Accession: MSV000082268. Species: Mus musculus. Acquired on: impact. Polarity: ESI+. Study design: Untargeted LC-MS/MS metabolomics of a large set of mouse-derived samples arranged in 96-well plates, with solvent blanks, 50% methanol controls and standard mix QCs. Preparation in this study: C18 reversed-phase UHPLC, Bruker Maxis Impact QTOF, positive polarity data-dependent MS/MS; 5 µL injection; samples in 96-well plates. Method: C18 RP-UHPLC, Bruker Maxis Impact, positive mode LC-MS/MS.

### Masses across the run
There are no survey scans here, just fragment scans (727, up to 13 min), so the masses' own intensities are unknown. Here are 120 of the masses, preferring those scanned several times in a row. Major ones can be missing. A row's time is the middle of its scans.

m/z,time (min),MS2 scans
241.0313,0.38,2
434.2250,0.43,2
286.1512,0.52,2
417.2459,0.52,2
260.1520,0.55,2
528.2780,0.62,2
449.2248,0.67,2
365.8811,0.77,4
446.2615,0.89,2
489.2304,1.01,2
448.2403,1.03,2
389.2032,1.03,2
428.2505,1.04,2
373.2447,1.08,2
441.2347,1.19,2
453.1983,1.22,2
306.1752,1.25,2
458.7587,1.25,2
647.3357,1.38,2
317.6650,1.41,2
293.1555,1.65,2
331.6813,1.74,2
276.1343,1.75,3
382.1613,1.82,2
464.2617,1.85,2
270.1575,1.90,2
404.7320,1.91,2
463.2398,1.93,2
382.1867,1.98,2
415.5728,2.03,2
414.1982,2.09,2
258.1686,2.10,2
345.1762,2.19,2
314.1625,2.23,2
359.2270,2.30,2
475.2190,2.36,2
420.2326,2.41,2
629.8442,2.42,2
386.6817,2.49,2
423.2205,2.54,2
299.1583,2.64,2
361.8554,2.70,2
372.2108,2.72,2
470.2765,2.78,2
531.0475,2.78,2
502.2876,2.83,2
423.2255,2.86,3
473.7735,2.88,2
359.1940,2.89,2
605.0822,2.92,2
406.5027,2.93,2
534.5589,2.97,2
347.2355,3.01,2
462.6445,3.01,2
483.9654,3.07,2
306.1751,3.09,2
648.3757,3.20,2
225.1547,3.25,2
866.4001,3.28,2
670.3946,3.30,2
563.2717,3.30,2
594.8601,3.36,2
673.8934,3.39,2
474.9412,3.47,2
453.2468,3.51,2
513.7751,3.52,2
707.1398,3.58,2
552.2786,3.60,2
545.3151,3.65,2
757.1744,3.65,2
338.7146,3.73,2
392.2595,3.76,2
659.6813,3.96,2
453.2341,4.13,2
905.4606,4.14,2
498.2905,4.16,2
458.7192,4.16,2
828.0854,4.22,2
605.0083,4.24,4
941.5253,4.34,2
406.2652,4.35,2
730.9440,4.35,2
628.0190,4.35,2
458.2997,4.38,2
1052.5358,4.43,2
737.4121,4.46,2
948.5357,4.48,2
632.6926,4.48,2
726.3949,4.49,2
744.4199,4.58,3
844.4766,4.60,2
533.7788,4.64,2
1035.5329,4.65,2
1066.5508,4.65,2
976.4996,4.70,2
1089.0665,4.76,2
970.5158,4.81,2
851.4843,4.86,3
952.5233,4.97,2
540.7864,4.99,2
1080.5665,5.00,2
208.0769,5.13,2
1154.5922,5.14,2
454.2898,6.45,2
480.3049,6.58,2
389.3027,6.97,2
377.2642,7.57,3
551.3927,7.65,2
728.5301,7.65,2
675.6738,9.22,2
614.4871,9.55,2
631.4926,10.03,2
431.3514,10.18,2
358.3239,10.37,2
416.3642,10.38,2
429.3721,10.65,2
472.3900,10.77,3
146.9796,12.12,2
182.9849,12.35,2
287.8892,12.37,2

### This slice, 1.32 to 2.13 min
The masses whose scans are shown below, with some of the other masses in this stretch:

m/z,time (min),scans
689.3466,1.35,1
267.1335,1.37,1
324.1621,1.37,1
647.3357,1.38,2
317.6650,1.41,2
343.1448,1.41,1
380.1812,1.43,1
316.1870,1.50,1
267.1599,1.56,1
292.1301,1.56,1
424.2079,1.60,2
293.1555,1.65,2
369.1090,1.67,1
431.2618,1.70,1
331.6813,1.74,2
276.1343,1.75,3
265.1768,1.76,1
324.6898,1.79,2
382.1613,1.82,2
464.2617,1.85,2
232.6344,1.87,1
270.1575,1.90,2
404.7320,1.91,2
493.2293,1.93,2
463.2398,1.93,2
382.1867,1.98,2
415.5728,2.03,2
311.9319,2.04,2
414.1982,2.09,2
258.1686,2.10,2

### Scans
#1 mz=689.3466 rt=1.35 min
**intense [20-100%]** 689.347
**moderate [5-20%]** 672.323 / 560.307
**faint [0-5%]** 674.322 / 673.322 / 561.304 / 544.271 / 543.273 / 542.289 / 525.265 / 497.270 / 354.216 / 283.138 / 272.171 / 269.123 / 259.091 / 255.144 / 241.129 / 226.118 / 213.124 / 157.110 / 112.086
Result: Losses from the precursor: C5H7NO3 to 560.307. Ranked ion formulas (unconfirmed): C38H49N4O8+, score 0.23.

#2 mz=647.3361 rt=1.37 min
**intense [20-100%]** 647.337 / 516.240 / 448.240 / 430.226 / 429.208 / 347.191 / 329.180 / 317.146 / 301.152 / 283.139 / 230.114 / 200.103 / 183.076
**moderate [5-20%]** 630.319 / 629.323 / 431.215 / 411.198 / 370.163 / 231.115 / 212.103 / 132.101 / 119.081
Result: Ion C26H47N8O11+, likely [M+H]+ of C26H46N8O11; structure open. Likely class: Carboxylic acids and derivatives.
Possible structures for C26H46N8O11 [M+H]+ (probability): 0.19 CC(C)CC(NC(=O)C(CO)NC(=O)C(CCC(N)=O)NC(=O)C(NC(=O)C(CCC(N)=O)NC(=O)C(C)N)C(C)O)C(=O)O (in silico); 0.81 none of these
Peak formulas, by exact mass: 119.081 = C4H11N2O2+; 132.101 = C6H14NO2+; 183.076 = C8H11N2O3+; 370.163 = C10H24N7O8+; 629.323 = C26H45N8O10+ loss of H2O; 647.337 = C26H47N8O11+ precursor

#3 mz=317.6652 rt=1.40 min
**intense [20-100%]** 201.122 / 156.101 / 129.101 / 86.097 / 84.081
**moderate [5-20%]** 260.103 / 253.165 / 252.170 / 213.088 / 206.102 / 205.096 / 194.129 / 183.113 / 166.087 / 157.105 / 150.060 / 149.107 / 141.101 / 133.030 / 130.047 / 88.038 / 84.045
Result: Low-mass fragments fit 88.038 C3H6NO2+, 86.097 C5H12N+, 84.081 C5H10N+, 84.045 C4H6NO+. Possible markers: 86.097 (leucine or isoleucine immonium), 84.081 (lysine or pipecolate immonium).

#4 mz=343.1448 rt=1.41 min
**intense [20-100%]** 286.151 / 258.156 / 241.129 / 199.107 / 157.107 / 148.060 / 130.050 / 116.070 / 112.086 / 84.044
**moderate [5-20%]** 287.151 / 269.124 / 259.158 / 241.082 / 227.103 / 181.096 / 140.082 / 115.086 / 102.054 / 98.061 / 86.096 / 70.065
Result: Low-mass fragments fit 116.070 C5H10NO2+, 115.086 C5H11N2O+, 102.054 C4H8NO2+, 86.096 C5H12N+, 84.044 C4H6NO+, 70.065 C4H8N+. Possible markers: 84.044 (glutamate or glutamine fragment).

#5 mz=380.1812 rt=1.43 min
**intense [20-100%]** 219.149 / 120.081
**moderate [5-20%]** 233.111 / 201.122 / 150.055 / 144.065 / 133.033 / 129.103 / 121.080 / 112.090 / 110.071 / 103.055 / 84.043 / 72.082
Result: [M+H]+ of C18H25N3O6; a weak lead is Asp-Val-Phe, CC(C)C(NC(=O)C(N)CC(=O)O)C(=O)NC(Cc1ccccc1)C(=O)O or something close to it.
Peak formulas, by exact mass: 84.043 = C4H6NO+; 110.071 = C5H8N3+; 144.065 = C6H10NO3+; 201.122 = C9H17N2O3+; 219.149 = C13H19N2O+; 233.111 = C9H17N2O5+

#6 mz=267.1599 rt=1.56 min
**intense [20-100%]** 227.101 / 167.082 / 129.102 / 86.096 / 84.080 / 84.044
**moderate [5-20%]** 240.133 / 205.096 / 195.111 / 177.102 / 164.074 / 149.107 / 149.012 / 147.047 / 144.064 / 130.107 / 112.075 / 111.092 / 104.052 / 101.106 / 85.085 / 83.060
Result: Low-mass fragments fit 101.106 C5H13N2+, 86.096 C5H12N+, 84.080 C5H10N+, 83.060 C4H7N2+. Possible markers: 86.096 (leucine or isoleucine immonium), 84.080 (lysine or pipecolate immonium).

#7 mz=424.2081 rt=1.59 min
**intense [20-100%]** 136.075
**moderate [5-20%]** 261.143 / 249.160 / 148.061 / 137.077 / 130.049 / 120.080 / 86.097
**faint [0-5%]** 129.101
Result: Ion C20H30N3O7+, likely [M+H]+ of C20H29N3O7; structure open.
Possible structures for C20H29N3O7 [M+H]+ (probability): 0.49 Tyr-Leu-Glu, CC(C)CC(NC(=O)C(N)Cc1ccc(O)cc1)C(=O)NC(CCC(=O)O)C(=O)O; 0.05 Tyr-Ile-Glu, CCC(C)C(NC(=O)C(N)Cc1ccc(O)cc1)C(=O)NC(CCC(=O)O)C(=O)O; 0.46 none of these
Peak formulas, by exact mass: 86.097 = C5H12N+; 130.049 = C5H8NO3+; 136.075 = C8H10NO+; 249.160 = C19H21+; 261.143 = C11H21N2O5+

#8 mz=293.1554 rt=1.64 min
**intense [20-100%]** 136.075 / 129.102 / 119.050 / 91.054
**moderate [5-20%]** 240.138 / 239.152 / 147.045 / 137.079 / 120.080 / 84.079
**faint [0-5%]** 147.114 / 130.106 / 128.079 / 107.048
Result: Low-mass fragments fit 91.054 C7H7+, 84.079 C5H10N+. Possible markers: 91.054 (benzyl or tropylium).

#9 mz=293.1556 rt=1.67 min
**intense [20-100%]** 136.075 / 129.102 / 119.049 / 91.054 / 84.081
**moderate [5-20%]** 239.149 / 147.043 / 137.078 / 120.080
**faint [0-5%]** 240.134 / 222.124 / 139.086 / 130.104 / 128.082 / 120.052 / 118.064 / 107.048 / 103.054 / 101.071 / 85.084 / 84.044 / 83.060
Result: Low-mass fragments fit 91.054 C7H7+, 84.081 C5H10N+. Possible markers: 91.054 (benzyl or tropylium), 84.081 (lysine or pipecolate immonium).

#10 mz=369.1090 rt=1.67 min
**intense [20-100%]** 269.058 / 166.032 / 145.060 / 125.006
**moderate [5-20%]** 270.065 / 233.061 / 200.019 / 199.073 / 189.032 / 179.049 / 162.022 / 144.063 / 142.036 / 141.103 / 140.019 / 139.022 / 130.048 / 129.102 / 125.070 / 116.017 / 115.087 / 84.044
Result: Losses from the precursor: C8H13NO5 to 166.032. Low-mass fragments fit 84.044 C4H6NO+. Possible markers: 84.044 (glutamate or glutamine fragment). Ranked ion formulas (unconfirmed): C16H21N2O6S+, score 0.39.

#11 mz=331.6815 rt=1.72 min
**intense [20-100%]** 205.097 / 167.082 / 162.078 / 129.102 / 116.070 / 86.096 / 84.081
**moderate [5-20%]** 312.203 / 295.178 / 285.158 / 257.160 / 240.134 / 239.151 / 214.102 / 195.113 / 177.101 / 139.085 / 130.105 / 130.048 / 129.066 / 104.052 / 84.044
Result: Low-mass fragments fit 116.070 C5H10NO2+, 86.096 C5H12N+, 84.081 C5H10N+, 84.044 C4H6NO+. Possible markers: 86.096 (leucine or isoleucine immonium), 84.081 (lysine or pipecolate immonium).

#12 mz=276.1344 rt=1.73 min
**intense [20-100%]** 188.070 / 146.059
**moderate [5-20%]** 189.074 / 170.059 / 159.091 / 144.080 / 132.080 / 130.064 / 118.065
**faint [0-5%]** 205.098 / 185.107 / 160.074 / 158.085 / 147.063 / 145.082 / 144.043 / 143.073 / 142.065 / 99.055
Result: Likely Alanyl-tryptophan, CC(N)C(=O)NC(Cc1c[nH]c2ccccc12)C(=O)O or a close isomer (C14H17N3O3, [M+H]+). Likely class: Carboxylic acids and derivatives.
Peak formulas, by exact mass: 118.065 = C8H8N+; 130.064 = C9H8N+; 132.080 = C9H10N+; 144.080 = C10H10N+; 146.059 = C9H8NO+; 159.091 = C10H11N2+; 170.059 = C11H8NO+; 188.070 = C11H10NO2+ loss of C3H8N2O

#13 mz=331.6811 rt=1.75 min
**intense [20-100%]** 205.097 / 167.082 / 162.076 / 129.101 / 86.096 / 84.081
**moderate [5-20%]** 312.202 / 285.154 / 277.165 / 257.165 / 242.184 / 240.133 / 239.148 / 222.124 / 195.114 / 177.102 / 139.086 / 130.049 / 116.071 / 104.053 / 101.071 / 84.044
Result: Low-mass fragments fit 130.049 C5H8NO3+, 101.071 C4H9N2O+, 86.096 C5H12N+, 84.081 C5H10N+, 84.044 C4H6NO+. Possible markers: 86.096 (leucine or isoleucine immonium), 84.081 (lysine or pipecolate immonium).

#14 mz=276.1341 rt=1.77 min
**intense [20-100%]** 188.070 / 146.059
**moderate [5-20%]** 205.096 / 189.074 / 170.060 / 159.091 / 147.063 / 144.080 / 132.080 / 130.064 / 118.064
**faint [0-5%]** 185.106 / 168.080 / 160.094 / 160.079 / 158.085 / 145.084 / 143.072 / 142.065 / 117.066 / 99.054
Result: Likely Alanyl-tryptophan, CC(N)C(=O)NC(Cc1c[nH]c2ccccc12)C(=O)O or a close isomer (C14H17N3O3, [M+H]+). Likely class: Carboxylic acids and derivatives.
Peak formulas, by exact mass: 118.064 = C8H8N+; 130.064 = C9H8N+; 132.080 = C9H10N+; 144.080 = C10H10N+; 146.059 = C9H8NO+; 159.091 = C10H11N2+; 188.070 = C11H10NO2+ loss of C3H8N2O; 205.096 = C11H13N2O2+ loss of C3H5NO

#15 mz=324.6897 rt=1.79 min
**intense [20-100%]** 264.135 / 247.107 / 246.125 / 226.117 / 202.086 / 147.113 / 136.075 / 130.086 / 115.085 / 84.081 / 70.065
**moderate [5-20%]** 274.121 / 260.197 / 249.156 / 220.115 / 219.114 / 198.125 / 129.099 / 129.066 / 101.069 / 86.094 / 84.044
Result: Low-mass fragments fit 115.085 C5H11N2O+, 101.069 C4H9N2O+, 86.094 C5H12N+, 84.081 C5H10N+, 84.044 C4H6NO+, 70.065 C4H8N+. Possible markers: 84.081 (lysine or pipecolate immonium), 70.065 (proline immonium).

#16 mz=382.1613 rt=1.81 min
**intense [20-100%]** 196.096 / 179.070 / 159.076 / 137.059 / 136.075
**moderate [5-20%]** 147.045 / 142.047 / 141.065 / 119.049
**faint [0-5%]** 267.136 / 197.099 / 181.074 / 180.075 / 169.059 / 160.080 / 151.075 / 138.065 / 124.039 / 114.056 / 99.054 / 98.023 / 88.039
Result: Ion C17H24N3O7+, likely [M+H]+ of C17H23N3O7; structure open. Likely class: Polypeptides.
Possible structures for C17H23N3O7 [M+H]+ (probability): 0.22 COC(=O)C(Cc1ccc(O)cc1)NC(=O)C(C)NC(=O)C(N)CC(=O)O (in silico); 0.78 none of these
Peak formulas, by exact mass: 119.049 = C8H7O+; 136.075 = C8H10NO+; 137.059 = C8H9O2+; 141.065 = C6H9N2O2+; 142.047 = C6H8NO3+; 159.076 = C6H11N2O3+; 179.070 = C10H11O3+; 196.096 = C10H14NO3+

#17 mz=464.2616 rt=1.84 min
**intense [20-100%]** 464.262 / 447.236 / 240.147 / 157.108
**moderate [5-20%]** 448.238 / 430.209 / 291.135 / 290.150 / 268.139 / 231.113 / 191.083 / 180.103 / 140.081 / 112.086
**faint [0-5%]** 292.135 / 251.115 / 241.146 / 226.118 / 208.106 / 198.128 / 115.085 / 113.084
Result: Ion C21H34N7O5+, likely [M+H]+ of C21H33N7O5; structure open.
Peak formulas, by exact mass: 112.086 = C5H10N3+; 115.085 = C5H11N2O+; 140.081 = C6H10N3O+; 191.083 = C15H11+; 208.106 = C10H14N3O2+; 240.147 = C15H18N3+; 251.115 = C16H15N2O+; 464.262 = C21H34N7O5+ precursor

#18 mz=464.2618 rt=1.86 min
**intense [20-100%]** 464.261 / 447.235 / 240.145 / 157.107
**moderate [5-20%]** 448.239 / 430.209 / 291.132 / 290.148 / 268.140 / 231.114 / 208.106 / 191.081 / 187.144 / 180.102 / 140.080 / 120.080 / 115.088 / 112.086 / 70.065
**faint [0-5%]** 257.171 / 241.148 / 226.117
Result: Ion C21H34N7O5+, likely [M+H]+ of C21H33N7O5; structure open.
Peak formulas, by exact mass: 70.065 = C4H8N+; 112.086 = C5H10N3+; 140.080 = C6H10N3O+; 157.107 = C6H13N4O+; 180.102 = C10H14NO2+; 187.144 = C9H19N2O2+; 191.081 = C10H11N2O2+; 208.106 = C10H14N3O2+; 226.117 = C10H16N3O3+; 290.148 = C15H20N3O3+; 291.132 = C15H19N2O4+; 464.261 = C21H34N7O5+ precursor

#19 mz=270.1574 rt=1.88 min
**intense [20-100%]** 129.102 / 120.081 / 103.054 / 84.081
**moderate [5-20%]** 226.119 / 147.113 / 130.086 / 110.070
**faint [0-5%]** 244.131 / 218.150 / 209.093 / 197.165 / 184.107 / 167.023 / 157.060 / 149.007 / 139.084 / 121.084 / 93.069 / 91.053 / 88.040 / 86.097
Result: Ranked ion formulas (unconfirmed): C16H20N3O+, score 0.53. If right, neutral C16H19N3O, [M+H]+. Under C16H20N3O+: fragments: 226.119 C15H16NO+, 209.093 C15H13O+, 110.070 C5H8N3+, 103.054 C8H7+, 93.069 C7H9+, 86.097 C5H12N+, 84.081 C5H10N+.

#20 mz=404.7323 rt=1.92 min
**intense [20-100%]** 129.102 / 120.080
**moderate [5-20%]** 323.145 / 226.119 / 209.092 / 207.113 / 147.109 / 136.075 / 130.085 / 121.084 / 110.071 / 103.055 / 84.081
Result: Low-mass fragments fit 84.081 C5H10N+.

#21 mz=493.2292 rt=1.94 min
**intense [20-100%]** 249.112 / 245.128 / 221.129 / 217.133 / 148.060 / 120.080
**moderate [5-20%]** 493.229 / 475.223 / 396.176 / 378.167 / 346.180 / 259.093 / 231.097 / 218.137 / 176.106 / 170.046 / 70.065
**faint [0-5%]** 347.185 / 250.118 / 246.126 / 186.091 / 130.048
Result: Ion C23H33N4O8+, likely [M+H]+ of C23H32N4O8; structure open.
Possible structures for C23H32N4O8 [M+H]+ (probability): 0.20 CC(O)C(NC(=O)C(Cc1ccccc1)NC(=O)C1CCCN1)C(=O)NC(CCC(=O)O)C(=O)O (in silico); 0.80 none of these
Peak formulas, by exact mass: 70.065 = C4H8N+; 148.060 = C5H10NO4+; 176.106 = C11H14NO+; 186.091 = C12H12NO+; 217.133 = C13H17N2O+; 221.129 = C17H17+; 246.126 = C18H16N+; 346.180 = C16H28NO7+; 493.229 = C23H33N4O8+ precursor

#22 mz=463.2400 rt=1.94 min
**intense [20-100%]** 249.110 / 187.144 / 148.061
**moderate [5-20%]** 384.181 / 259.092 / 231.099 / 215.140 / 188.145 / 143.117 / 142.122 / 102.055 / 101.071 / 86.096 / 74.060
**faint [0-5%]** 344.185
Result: Low-mass fragments fit 102.055 C4H8NO2+, 101.071 C4H9N2O+, 86.096 C5H12N+, 74.060 C3H8NO+. Ranked ion formulas (unconfirmed): C24H35N2O7+, score 0.24.

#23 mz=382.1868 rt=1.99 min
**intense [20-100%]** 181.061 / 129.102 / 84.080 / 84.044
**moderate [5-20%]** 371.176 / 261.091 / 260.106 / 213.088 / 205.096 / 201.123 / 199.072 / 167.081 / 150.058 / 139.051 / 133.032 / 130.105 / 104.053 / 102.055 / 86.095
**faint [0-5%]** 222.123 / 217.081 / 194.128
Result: Low-mass fragments fit 102.055 C4H8NO2+, 86.095 C5H12N+, 84.080 C5H10N+, 84.044 C4H6NO+. Possible markers: 84.080 (lysine or pipecolate immonium), 84.044 (glutamate or glutamine fragment).

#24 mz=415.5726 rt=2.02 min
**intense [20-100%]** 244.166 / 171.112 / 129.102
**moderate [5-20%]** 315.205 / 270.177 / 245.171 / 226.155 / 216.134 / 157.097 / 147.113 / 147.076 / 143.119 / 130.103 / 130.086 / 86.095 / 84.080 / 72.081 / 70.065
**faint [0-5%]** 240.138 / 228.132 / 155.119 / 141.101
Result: Low-mass fragments fit 130.086 C6H12NO2+, 86.095 C5H12N+, 84.080 C5H10N+, 72.081 C4H10N+, 70.065 C4H8N+. Possible markers: 84.080 (lysine or pipecolate immonium).

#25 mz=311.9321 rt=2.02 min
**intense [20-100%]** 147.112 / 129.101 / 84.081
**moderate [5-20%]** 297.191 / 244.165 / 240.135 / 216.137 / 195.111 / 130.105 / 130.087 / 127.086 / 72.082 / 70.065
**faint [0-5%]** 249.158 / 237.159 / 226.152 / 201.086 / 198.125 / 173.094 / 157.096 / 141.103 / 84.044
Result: Low-mass fragments fit 84.081 C5H10N+, 70.065 C4H8N+. Possible markers: 84.081 (lysine or pipecolate immonium).

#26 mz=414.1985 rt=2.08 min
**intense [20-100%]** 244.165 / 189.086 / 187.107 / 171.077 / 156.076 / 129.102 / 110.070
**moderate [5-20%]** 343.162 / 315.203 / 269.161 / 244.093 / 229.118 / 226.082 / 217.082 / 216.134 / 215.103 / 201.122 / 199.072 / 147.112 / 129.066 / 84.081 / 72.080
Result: Low-mass fragments fit 84.081 C5H10N+, 72.080 C4H10N+. Ranked ion formulas (unconfirmed): C22H28N3O5+, score 0.42.

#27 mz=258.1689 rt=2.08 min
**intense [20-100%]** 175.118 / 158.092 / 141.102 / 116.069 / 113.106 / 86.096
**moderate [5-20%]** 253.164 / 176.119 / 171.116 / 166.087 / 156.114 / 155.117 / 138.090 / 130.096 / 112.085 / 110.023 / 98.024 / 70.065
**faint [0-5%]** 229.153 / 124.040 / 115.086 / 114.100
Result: Tentative composition C13H24NO4+. The call may need more than this one scan.
Possible structures for C13H23NO4 [M+H]+ (probability): 0.26 4-oxo-4-(2,2,6,6-tetramethylpiperidin-4-yl)oxybutanoic acid, CC1(C)CC(OC(=O)CCC(=O)O)CC(C)(C)N1; 0.74 none of these
Peak formulas, by exact mass: 70.065 = C4H8N+; 86.096 = C5H12N+; 98.024 = C4H4NO2+; 110.023 = C5H4NO2+; 116.069 = C5H10NO2+; 124.040 = C6H6NO2+; 138.090 = C8H12NO+

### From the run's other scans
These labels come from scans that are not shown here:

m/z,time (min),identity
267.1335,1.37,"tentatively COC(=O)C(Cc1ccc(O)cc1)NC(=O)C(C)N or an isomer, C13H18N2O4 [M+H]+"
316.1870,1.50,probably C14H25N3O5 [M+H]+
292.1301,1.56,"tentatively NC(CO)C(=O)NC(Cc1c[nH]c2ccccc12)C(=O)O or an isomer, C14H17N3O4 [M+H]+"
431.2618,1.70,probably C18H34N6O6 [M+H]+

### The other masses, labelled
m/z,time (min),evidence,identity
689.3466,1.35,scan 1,unknown
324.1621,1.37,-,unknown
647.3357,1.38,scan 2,probably C26H46N8O11 [M+H]+
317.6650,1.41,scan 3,unknown
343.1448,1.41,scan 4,unknown
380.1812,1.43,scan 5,"tentatively Asp-Val-Phe or an isomer, C18H25N3O6 [M+H]+"
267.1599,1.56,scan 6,unknown
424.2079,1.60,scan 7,probably C20H29N3O7 [M+H]+
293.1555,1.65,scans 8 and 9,unknown
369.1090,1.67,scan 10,unknown
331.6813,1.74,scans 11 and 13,unknown
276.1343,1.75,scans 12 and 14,"likely Alanyl-tryptophan or an isomer, C14H17N3O3 [M+H]+"
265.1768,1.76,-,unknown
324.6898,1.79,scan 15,unknown
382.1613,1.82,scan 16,probably C17H23N3O7 [M+H]+
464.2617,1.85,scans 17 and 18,probably C21H33N7O5 [M+H]+
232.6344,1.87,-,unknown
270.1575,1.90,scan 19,unknown
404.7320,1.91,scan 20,unknown
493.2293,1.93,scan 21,probably C23H32N4O8 [M+H]+
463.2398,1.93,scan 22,unknown
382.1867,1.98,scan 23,unknown
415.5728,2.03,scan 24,unknown
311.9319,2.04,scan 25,unknown
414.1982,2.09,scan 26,unknown
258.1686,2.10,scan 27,tentatively C13H24NO4+